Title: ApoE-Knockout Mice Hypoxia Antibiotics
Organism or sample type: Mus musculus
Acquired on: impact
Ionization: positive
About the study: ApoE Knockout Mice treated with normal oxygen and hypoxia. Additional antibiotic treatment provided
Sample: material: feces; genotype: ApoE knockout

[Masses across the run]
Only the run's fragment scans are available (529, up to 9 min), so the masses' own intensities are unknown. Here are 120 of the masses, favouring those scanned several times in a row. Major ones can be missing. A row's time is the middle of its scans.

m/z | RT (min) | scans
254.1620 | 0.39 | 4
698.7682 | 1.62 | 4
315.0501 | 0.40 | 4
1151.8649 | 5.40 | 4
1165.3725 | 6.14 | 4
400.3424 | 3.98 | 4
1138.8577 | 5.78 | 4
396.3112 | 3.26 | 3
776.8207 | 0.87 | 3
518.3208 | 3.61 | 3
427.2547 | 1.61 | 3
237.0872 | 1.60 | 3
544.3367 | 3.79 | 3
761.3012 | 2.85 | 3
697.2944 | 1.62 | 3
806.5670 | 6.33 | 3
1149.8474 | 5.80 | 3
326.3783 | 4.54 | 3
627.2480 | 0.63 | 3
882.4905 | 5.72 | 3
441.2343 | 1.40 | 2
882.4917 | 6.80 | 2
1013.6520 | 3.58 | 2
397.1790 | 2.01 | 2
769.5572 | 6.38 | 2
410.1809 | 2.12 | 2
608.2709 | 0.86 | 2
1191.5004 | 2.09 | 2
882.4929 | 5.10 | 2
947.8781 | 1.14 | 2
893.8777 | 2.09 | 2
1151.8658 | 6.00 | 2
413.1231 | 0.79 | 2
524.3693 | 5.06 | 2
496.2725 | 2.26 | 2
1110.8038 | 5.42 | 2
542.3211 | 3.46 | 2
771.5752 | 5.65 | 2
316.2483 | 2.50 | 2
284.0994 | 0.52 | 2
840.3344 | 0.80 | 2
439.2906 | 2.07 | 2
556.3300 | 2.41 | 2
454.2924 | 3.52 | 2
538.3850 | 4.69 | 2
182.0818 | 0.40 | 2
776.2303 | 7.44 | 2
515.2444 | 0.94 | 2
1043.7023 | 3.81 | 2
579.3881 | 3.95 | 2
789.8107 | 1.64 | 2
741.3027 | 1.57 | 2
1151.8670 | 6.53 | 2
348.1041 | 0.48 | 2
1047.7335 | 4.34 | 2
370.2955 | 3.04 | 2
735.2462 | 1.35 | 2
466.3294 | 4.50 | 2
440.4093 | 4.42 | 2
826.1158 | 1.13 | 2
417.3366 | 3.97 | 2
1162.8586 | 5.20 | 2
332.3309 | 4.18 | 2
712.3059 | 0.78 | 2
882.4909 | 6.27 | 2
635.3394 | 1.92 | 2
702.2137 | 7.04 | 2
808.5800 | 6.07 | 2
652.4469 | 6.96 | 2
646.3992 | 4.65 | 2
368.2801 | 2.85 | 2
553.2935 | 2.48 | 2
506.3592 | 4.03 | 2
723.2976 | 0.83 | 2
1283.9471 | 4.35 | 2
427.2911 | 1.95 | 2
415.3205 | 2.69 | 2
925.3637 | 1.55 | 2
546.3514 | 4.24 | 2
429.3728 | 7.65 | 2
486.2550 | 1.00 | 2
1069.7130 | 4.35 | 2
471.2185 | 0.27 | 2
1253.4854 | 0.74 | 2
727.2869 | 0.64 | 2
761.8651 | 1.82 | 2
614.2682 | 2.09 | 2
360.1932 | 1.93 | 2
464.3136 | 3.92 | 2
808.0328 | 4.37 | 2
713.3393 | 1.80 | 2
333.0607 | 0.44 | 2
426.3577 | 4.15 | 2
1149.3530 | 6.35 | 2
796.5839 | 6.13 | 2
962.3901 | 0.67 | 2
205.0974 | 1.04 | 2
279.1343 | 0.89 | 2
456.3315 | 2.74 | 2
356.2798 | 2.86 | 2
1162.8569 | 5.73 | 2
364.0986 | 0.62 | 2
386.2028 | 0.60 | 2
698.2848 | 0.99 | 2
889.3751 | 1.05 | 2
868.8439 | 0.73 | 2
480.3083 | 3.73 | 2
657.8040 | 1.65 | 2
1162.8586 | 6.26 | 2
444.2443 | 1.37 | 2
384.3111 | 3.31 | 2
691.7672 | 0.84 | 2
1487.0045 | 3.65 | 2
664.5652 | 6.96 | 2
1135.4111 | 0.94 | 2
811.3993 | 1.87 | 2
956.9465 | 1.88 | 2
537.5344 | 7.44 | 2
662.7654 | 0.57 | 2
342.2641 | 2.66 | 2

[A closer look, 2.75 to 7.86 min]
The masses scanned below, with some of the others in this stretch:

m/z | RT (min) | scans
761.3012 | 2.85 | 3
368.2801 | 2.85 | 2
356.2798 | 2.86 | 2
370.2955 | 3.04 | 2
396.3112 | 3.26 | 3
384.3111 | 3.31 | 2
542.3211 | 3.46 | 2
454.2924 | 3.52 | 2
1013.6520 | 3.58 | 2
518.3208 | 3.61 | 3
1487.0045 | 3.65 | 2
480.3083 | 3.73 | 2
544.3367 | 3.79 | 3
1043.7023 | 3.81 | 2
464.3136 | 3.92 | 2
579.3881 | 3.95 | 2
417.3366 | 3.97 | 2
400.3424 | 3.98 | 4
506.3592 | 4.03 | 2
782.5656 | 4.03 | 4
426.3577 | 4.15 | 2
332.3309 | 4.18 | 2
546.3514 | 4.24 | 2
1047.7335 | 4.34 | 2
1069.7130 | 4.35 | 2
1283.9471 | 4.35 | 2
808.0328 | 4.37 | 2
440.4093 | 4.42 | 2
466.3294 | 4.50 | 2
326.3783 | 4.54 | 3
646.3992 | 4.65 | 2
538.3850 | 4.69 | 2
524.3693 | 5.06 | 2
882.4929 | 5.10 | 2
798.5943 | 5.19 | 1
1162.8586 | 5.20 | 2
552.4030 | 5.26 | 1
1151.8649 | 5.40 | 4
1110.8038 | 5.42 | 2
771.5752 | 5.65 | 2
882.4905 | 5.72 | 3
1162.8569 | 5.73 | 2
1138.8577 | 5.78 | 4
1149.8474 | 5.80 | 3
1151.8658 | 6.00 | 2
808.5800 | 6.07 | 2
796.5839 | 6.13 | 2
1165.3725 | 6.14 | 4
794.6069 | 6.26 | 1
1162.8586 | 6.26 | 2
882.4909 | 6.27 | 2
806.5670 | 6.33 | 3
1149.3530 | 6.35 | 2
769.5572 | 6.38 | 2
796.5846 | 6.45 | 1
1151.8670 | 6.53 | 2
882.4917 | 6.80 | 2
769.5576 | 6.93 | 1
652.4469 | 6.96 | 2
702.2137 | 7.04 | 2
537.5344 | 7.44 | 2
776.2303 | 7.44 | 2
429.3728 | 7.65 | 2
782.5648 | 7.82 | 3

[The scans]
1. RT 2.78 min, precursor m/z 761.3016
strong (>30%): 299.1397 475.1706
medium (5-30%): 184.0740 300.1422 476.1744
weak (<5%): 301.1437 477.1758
[M+H]+ of C39H44N4O12; a weak lead is Bilirubin glucuronide, C=CC1=C(C)C(=Cc2[nH]c(Cc3[nH]c(C=C4NC(=O)C(C)=C4C=C)c(C)c3CCC(=O)O)c(CCC(=O)OC3OC(C(=O)O)C(O)C(O)C3O)c2C)NC1=O or something close to it. (p = 0.52).
Peak formulas, by exact mass:
- 299.1397 C17H19N2O3+
Possible structures for C39H44N4O12 [M+H]+ (probability):
- Bilirubin glucuronide, C=CC1=C(C)C(=Cc2[nH]c(Cc3[nH]c(C=C4NC(=O)C(C)=C4C=C)c(C)c3CCC(=O)O)c(CCC(=O)OC3OC(C(=O)O)C(O)C(O)C3O)c2C)NC1=O (0.23)
- mono(glucosyluronic acid)bilirubin, C=CC1=C(C)C(=Cc2[nH]c(Cc3[nH]c(C=C4NC(=O)C(C)=C4C=C)c(C)c3CCC(=O)OC3OC(C(=O)O)C(O)C(O)C3O)c(CCC(=O)O)c2C)NC1=O (0.21)
- C=CC1=C(C)C(=Cc2[nH]c(Cc3[nH]c(C=C4NC(=O)C(C)=C4C=C)c(C)c3CCC(=O)O)c(CCC(=O)OC3C(O)C(O)OC(C(=O)O)C3O)c2C)NC1=O (0.03)
- C=CC1=C(C)C(=Cc2[nH]c(Cc3[nH]c(C=C4NC(=O)C(C)=C4C=C)c(C)c3CCC(=O)O)c(CCC(=O)OC3C(O)OC(C(=O)O)C(O)C3O)c2C)NC1=O (0.03)
- other (0.50)

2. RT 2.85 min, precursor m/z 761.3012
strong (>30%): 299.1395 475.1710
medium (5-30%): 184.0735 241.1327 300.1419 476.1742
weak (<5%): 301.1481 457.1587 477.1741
[M+H]+ of C39H44N4O12; a weak lead is Bilirubin glucuronide, C=CC1=C(C)C(=Cc2[nH]c(Cc3[nH]c(C=C4NC(=O)C(C)=C4C=C)c(C)c3CCC(=O)O)c(CCC(=O)OC3OC(C(=O)O)C(O)C(O)C3O)c2C)NC1=O or something close to it. (p = 0.52).
Peak formulas, by exact mass:
- 299.1395 C17H19N2O3+
- 241.1327 C15H17N2O+
Possible structures for C39H44N4O12 [M+H]+ (probability):
- Bilirubin glucuronide, C=CC1=C(C)C(=Cc2[nH]c(Cc3[nH]c(C=C4NC(=O)C(C)=C4C=C)c(C)c3CCC(=O)O)c(CCC(=O)OC3OC(C(=O)O)C(O)C(O)C3O)c2C)NC1=O (0.23)
- mono(glucosyluronic acid)bilirubin, C=CC1=C(C)C(=Cc2[nH]c(Cc3[nH]c(C=C4NC(=O)C(C)=C4C=C)c(C)c3CCC(=O)OC3OC(C(=O)O)C(O)C(O)C3O)c(CCC(=O)O)c2C)NC1=O (0.21)
- C=CC1=C(C)C(=Cc2[nH]c(Cc3[nH]c(C=C4NC(=O)C(C)=C4C=C)c(C)c3CCC(=O)O)c(CCC(=O)OC3C(O)C(O)OC(C(=O)O)C3O)c2C)NC1=O (0.03)
- C=CC1=C(C)C(=Cc2[nH]c(Cc3[nH]c(C=C4NC(=O)C(C)=C4C=C)c(C)c3CCC(=O)O)c(CCC(=O)OC3C(O)OC(C(=O)O)C(O)C3O)c2C)NC1=O (0.03)
- other (0.50)

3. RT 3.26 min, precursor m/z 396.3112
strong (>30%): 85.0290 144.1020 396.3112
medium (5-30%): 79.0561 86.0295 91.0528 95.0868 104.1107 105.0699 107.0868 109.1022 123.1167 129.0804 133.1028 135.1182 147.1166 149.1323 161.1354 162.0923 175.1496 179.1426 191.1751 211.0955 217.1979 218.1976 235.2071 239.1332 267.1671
A weak lead: CAR 16:2, C23H42NO4, [M]+. (p = 0.51).
Peak formulas, by exact mass:
- 396.3112 precursor
- 235.2071 C16H27O+
- 211.0955 C11H15O4+
- 179.1426 C12H19O+
- 175.1496 C13H19+
- 162.0923 C10H12NO+
- 149.1323 C11H17+
- 147.1166 C11H15+
- 144.1020 C7H14NO2+
- 135.1182 C10H15+
- 123.1167 C9H15+
- 109.1022 C8H13+
- 107.0868 C8H11+
- 105.0699 C8H9+
- 95.0868 C7H11+
- 85.0290 C4H5O2+

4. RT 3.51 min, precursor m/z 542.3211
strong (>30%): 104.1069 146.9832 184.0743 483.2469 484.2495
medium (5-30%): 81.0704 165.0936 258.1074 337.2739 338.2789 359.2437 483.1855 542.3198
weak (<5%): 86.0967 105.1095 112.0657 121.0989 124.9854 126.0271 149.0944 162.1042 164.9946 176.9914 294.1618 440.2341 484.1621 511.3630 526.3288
Likely the lipid LPC 18:2 (C26H50NO7P, [M+Na]+). (p = 0.78).
Peak formulas, by exact mass:
- 542.3198 precursor
- 483.2469 C23H41NaO7P+ (C3H9N lost)
- 149.0944 C8H14NaO+
- 104.1069 C5H14NO+
- 81.0704 C6H9+

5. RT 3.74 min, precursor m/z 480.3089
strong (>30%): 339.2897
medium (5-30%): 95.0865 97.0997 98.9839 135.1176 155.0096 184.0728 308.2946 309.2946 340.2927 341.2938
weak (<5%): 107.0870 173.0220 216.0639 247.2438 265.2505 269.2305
Ion formula C23H47NO7P+; adduct and structure open. A better scan would help confirm this. (p = 0.98).
Peak formulas, by exact mass:
- 339.2897 C21H39O3+
- 308.2946 C20H38NO+
- 184.0728 C5H15NO4P+
- 173.0220 C3H10O6P+
- 155.0096 C3H8O5P+
- 135.1176 C10H15+
- 98.9839 H4O4P+
- 95.0865 C7H11+

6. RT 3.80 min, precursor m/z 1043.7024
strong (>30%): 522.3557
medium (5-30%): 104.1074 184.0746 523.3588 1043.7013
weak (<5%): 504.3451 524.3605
Ion formula C52H105N2O14P2+; adduct and structure open. Some main peaks are unassigned, so the spectrum may be mixed.

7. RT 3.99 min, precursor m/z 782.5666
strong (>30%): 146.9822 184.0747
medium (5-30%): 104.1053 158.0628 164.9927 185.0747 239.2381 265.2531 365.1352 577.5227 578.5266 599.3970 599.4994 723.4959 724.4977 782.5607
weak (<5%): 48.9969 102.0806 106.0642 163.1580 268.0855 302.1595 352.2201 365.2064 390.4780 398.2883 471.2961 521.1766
Likely the lipid PC 36:4 (C44H80NO8P, [M+H]+). (p = 0.76).
Peak formulas, by exact mass:
- 723.4959 C41H72O8P+ (C3H9N lost)
- 398.2883 C22H40NO5+
- 265.2531 C18H33O+
- 239.2381 C16H31O+
- 106.0642 C7H8N+

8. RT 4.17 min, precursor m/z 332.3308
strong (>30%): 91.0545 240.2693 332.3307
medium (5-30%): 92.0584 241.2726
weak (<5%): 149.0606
Ion formula C23H42N+; adduct and structure open. A better scan would help confirm this. (p = 0.97).
Peak formulas, by exact mass:
- 332.3307 precursor
- 240.2693 C16H34N+ (C7H8 lost)
- 91.0545 C7H7+

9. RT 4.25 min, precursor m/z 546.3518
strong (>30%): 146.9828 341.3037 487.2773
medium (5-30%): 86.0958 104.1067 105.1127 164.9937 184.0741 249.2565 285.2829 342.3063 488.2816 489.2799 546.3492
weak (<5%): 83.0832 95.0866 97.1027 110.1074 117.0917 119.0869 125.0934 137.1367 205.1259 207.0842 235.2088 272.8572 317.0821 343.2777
A weak lead: LPC 18:0, C26H54NO7P, [M+Na]+. (p = 0.51).
Peak formulas, by exact mass:
- 546.3492 precursor
- 487.2773 C23H45NaO7P+ (C3H9N lost)
- 341.3037 C21H41O3+
- 164.9937 C2H7NaO5P+
- 146.9828 C2H5NaO4P+
- 119.0869 C9H11+
- 104.1067 C5H14NO+
- 86.0958 C5H12N+

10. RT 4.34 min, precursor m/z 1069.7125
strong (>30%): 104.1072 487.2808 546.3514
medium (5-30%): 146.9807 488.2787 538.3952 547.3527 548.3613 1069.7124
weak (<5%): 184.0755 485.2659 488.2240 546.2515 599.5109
Ion formula C52H108N2NaO14P2+; adduct and structure open. Some main peaks are unassigned, so the spectrum may be mixed.

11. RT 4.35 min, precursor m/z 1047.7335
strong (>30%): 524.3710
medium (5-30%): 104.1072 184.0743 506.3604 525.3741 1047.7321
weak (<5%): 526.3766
Ion formula C52H109N2O14P2+; adduct and structure open. Some main peaks are unassigned, so the spectrum may be mixed.

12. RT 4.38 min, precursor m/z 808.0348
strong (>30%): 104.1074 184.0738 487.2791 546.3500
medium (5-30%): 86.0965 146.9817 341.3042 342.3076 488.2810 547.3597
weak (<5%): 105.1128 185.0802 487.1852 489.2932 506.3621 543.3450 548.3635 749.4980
Small ions: 104.1074 C5H14NO+, 86.0965 C5H12N+. Often a marker: 104.1074 (choline); isomers are possible.

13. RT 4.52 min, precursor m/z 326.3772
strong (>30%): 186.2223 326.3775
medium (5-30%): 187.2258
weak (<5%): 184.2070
[M]+ of C22H48N; a weak lead is Didecyl-dimethylammonium, CCCCCCCCCC[N+](C)(C)CCCCCCCCCC or something close to it. A better scan would help confirm this. (p = 0.54).
Peak formulas, by exact mass:
- 326.3775 precursor
- 186.2223 C12H28N+
- 184.2070 C12H26N+

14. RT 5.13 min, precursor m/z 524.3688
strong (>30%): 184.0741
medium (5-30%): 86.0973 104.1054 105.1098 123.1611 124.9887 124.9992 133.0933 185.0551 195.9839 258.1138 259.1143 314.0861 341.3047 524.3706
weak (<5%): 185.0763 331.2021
Ion formula C26H55NO7P+; adduct and structure open. (p = 0.97). Class: Glycerophospholipids. A better scan would help confirm this.
Peak formulas, by exact mass:
- 524.3706 precursor
- 341.3047 C21H41O3+
- 184.0741 C5H15NO4P+
- 124.9992 C2H6O4P+
- 86.0973 C5H12N+

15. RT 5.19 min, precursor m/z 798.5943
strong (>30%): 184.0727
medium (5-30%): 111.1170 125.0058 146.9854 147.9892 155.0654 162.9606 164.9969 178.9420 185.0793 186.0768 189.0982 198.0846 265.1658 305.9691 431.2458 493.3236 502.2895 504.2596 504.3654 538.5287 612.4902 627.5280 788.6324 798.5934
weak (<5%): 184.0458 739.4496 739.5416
Tentative composition C45H83NO8P+. What was isolated is the M+2 isotope of that ion. (p = 0.53)

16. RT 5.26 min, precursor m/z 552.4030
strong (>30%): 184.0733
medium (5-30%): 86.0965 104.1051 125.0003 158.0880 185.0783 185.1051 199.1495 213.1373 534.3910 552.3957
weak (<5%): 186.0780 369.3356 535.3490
Likely formula C28H58NO7P ([M+H]+, ion C28H59NO7P+). (p = 0.94).
Peak formulas, by exact mass:
- 534.3910 C28H57NO6P+ (H2O lost)
- 369.3356 C23H45O3+
- 199.1495 C15H19+
- 184.0733 C5H15NO4P+
- 125.0003 C2H6O4P+
- 86.0965 C5H12N+

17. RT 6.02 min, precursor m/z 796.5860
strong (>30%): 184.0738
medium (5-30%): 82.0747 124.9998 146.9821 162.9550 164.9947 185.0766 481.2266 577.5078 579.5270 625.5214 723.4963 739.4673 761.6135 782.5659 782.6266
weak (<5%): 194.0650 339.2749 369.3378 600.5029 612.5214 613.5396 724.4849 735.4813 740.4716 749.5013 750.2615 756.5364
Tentative composition C45H83NO8P+.
Peak formulas, by exact mass:
- 782.5659 C44H81NO8P+ (CH2 lost)
- 723.4963 C41H72O8P+ (C4H11N lost)
- 369.3378 C23H45O3+
- 184.0738 C5H15NO4P+
- 164.9947 C4H6O5P+
- 124.9998 C2H6O4P+

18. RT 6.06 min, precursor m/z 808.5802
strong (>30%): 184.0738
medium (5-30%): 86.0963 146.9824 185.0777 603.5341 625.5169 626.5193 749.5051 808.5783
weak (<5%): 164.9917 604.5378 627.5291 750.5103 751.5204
Ion formula C44H84NNaO8P+; adduct and structure open. (p = 0.95). Class: Glycerophospholipids. A better scan would help confirm this.
Peak formulas, by exact mass:
- 808.5783 precursor
- 164.9917 C2H7NaO5P+
- 146.9824 C2H5NaO4P+
- 86.0963 C5H12N+

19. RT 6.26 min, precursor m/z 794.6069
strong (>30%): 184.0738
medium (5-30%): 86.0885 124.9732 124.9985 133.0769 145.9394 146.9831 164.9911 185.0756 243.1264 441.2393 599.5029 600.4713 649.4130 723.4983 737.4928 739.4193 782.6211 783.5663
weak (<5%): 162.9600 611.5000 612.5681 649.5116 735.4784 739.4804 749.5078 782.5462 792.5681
Likely formula C46H84NO7P ([M+H]+, ion C46H85NO7P+). (p = 0.91).
Peak formulas, by exact mass:
- 611.5000 C33H72O7P+
- 599.5029 C39H67O4+
- 441.2393 C23H38O6P+
- 184.0738 C5H15NO4P+

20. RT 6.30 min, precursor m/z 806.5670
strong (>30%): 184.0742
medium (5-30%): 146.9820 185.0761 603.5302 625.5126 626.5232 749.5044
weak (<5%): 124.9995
Likely formula C46H80NO8P ([M+H]+, ion C46H81NO8P+). (p = 0.90). Class: Glycerophospholipids.
Peak formulas, by exact mass:
- 184.0742 C5H15NO4P+

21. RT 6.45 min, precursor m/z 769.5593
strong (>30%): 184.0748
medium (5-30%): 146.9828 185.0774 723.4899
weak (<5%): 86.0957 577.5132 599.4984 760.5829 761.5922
Tentative composition C43H79NO8P+.

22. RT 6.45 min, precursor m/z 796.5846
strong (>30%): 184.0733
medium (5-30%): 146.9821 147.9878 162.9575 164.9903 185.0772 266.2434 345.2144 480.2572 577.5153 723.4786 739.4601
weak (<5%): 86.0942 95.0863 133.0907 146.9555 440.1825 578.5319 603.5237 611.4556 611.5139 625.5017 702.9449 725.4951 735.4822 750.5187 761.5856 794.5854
Tentative composition C45H83NO8P+.
Peak formulas, by exact mass:
- 184.0733 C5H15NO4P+
- 95.0863 C7H11+

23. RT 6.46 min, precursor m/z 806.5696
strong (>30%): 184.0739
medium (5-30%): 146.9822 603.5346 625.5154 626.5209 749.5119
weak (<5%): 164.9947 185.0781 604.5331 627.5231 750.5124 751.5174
Likely formula C46H80NO8P ([M+H]+, ion C46H81NO8P+). (p = 0.87).
Peak formulas, by exact mass:
- 749.5119 C43H74O8P+ (C3H7N lost)
- 603.5346 C39H71O4+
- 184.0739 C5H15NO4P+

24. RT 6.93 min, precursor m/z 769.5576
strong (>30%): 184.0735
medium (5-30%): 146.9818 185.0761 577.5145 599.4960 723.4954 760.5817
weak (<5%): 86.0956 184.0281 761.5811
Tentative composition C43H79NO8P+.

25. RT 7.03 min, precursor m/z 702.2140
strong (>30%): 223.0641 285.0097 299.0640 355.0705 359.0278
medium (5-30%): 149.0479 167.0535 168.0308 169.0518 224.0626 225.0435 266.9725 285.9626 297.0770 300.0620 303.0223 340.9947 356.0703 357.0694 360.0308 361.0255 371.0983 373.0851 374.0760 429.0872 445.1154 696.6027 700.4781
Reads as siloxane background ion. (p = 0.95)

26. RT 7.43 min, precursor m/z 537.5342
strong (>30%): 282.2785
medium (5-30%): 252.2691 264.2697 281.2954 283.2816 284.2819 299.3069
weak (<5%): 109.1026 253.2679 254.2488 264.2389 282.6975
[M+H]+ of C34H68N2O2; a weak lead is N-[2-(hexadecanoylamino)ethyl]hexadecanamide, CCCCCCCCCCCCCCCC(=O)NCCNC(=O)CCCCCCCCCCCCCCC or something close to it. (p = 0.66).
Peak formulas, by exact mass:
- 299.3069 C18H39N2O+
- 282.2785 C18H36NO+
- 281.2954 C18H37N2+
- 264.2697 C18H34N+
- 252.2691 C17H34N+

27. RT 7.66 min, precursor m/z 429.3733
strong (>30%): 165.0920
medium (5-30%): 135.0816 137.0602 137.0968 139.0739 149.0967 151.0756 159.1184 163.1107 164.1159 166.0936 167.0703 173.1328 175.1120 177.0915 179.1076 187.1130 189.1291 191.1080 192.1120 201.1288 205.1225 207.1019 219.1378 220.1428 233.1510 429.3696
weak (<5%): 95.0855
Ion formula C29H49O2+; adduct and structure open. A better scan would help confirm this. (p = 0.96).
Peak formulas, by exact mass:
- 429.3696 precursor
- 219.1378 C14H19O2+
- 205.1225 C13H17O2+
- 201.1288 C14H17O+
- 191.1080 C12H15O2+
- 187.1130 C13H15O+
- 179.1076 C11H15O2+
- 177.0915 C11H13O2+
- 175.1120 C12H15O+
- 173.1328 C13H17+
- 165.0920 C10H13O2+
- 151.0756 C9H11O2+
- 149.0967 C10H13O+
- 137.0968 C9H13O+
- 137.0602 C8H9O2+
- 135.0816 C9H11O+
- 95.0855 C7H11+

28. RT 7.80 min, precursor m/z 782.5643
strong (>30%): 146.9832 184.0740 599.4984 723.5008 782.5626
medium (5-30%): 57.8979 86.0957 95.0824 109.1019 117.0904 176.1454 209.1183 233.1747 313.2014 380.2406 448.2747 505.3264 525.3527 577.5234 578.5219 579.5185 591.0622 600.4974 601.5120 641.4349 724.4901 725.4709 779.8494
Ion formula C42H82NNaO8P+; adduct and structure open. (p = 1.00).
Peak formulas, by exact mass:
- 782.5626 precursor
- 724.4901 C38H72NNaO8P+ (C4H10 lost)
- 600.4974 C36H67NNaO4+
- 579.5185 C40H67O2+
- 525.3527 C26H54O8P+
- 313.2014 C17H29O5+
- 233.1747 C12H25O4+
- 209.1183 C12H17O3+
- 117.0904 C6H13O2+
- 109.1019 C8H13+
- 86.0957 C5H12N+

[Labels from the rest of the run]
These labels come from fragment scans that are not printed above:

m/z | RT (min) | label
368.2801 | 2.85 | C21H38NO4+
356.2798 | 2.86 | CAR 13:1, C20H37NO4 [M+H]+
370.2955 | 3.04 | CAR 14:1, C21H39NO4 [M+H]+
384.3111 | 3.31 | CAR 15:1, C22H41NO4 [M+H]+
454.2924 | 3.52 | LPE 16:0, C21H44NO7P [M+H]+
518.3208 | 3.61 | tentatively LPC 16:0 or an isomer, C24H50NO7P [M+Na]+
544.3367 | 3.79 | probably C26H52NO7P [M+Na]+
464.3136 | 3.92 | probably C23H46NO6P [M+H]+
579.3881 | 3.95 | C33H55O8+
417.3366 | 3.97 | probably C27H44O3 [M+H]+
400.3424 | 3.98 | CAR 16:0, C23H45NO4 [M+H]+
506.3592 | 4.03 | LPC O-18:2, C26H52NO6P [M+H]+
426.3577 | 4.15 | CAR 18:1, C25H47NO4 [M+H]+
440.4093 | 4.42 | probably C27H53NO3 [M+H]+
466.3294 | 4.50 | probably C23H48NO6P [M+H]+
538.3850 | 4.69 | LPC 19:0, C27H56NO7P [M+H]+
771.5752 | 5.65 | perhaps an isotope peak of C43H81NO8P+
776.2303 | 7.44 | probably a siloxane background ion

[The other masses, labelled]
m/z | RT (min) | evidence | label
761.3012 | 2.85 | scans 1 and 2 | tentatively Bilirubin glucuronide or an isomer, C39H44N4O12 [M+H]+
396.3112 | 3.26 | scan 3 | tentatively CAR 16:2, C23H42NO4 [M]+
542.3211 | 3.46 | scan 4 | likely LPC 18:2, C26H50NO7P [M+Na]+
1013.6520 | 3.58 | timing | probably [2M+Na]+ of the molecule that gives 518.3208 (tentatively LPC 16:0 or an isomer)
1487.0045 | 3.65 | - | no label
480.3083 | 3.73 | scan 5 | probably C23H47NO7P+
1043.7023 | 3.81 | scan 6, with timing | probably [2M+H]+ of the molecule that gives 544.3367 (C26H52NO7P)
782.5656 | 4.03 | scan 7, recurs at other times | likely PC 36:4, C44H80NO8P [M+H]+ (perhaps background, or a peak's tail)
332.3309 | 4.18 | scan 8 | probably C23H42N+
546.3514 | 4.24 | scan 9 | tentatively LPC 18:0, C26H54NO7P [M+Na]+
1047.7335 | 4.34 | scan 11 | probably C52H109N2O14P2+ (the spectrum may be mixed)
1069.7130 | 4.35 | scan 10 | probably C52H108N2NaO14P2+ (the spectrum may be mixed)
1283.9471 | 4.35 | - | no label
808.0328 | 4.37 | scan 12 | no label
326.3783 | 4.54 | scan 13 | tentatively Didecyl-dimethylammonium or an isomer, C22H48N [M]+, usually a lab contaminant
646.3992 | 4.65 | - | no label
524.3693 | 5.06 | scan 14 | probably C26H55NO7P+
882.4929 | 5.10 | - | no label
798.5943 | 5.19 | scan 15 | perhaps an isotope peak of C45H83NO8P+
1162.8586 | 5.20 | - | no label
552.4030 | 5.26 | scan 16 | probably C28H58NO7P [M+H]+
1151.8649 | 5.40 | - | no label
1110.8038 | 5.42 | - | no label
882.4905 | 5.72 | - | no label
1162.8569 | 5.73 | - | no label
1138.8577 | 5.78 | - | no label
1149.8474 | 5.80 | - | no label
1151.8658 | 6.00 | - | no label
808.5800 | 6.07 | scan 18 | probably C44H84NNaO8P+
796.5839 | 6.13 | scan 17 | tentatively C45H83NO8P+
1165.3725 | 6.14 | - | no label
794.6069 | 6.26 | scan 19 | probably C46H84NO7P [M+H]+
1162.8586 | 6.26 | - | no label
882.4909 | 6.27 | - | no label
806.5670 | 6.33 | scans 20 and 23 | probably C46H80NO8P [M+H]+
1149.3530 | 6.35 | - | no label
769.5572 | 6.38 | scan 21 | perhaps an isotope peak of C43H79NO8P+
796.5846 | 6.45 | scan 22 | tentatively C45H83NO8P+
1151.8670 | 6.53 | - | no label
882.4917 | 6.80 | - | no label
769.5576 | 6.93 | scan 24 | perhaps an isotope peak of C43H79NO8P+
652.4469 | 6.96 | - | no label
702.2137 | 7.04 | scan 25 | probably a siloxane background ion
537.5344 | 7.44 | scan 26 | tentatively N-[2-(hexadecanoylamino)ethyl]hexadecanamide or an isomer, C34H68N2O2 [M+H]+, usually a lab contaminant
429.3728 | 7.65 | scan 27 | probably C29H49O2+
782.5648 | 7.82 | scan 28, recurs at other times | C42H82NNaO8P+ (perhaps background, or a peak's tail)

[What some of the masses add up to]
- At 3.61 min, 2 masses probably come from one molecule, tentatively LPC 16:0 or an isomer (C24H50NO7P): 518.3208 [M+Na]+ and 1013.6520 [2M+Na]+.
- At 3.79 min, 2 masses probably come from one molecule, C26H52NO7P: 544.3367 [M+Na]+ and 1043.7023 [2M+H]+.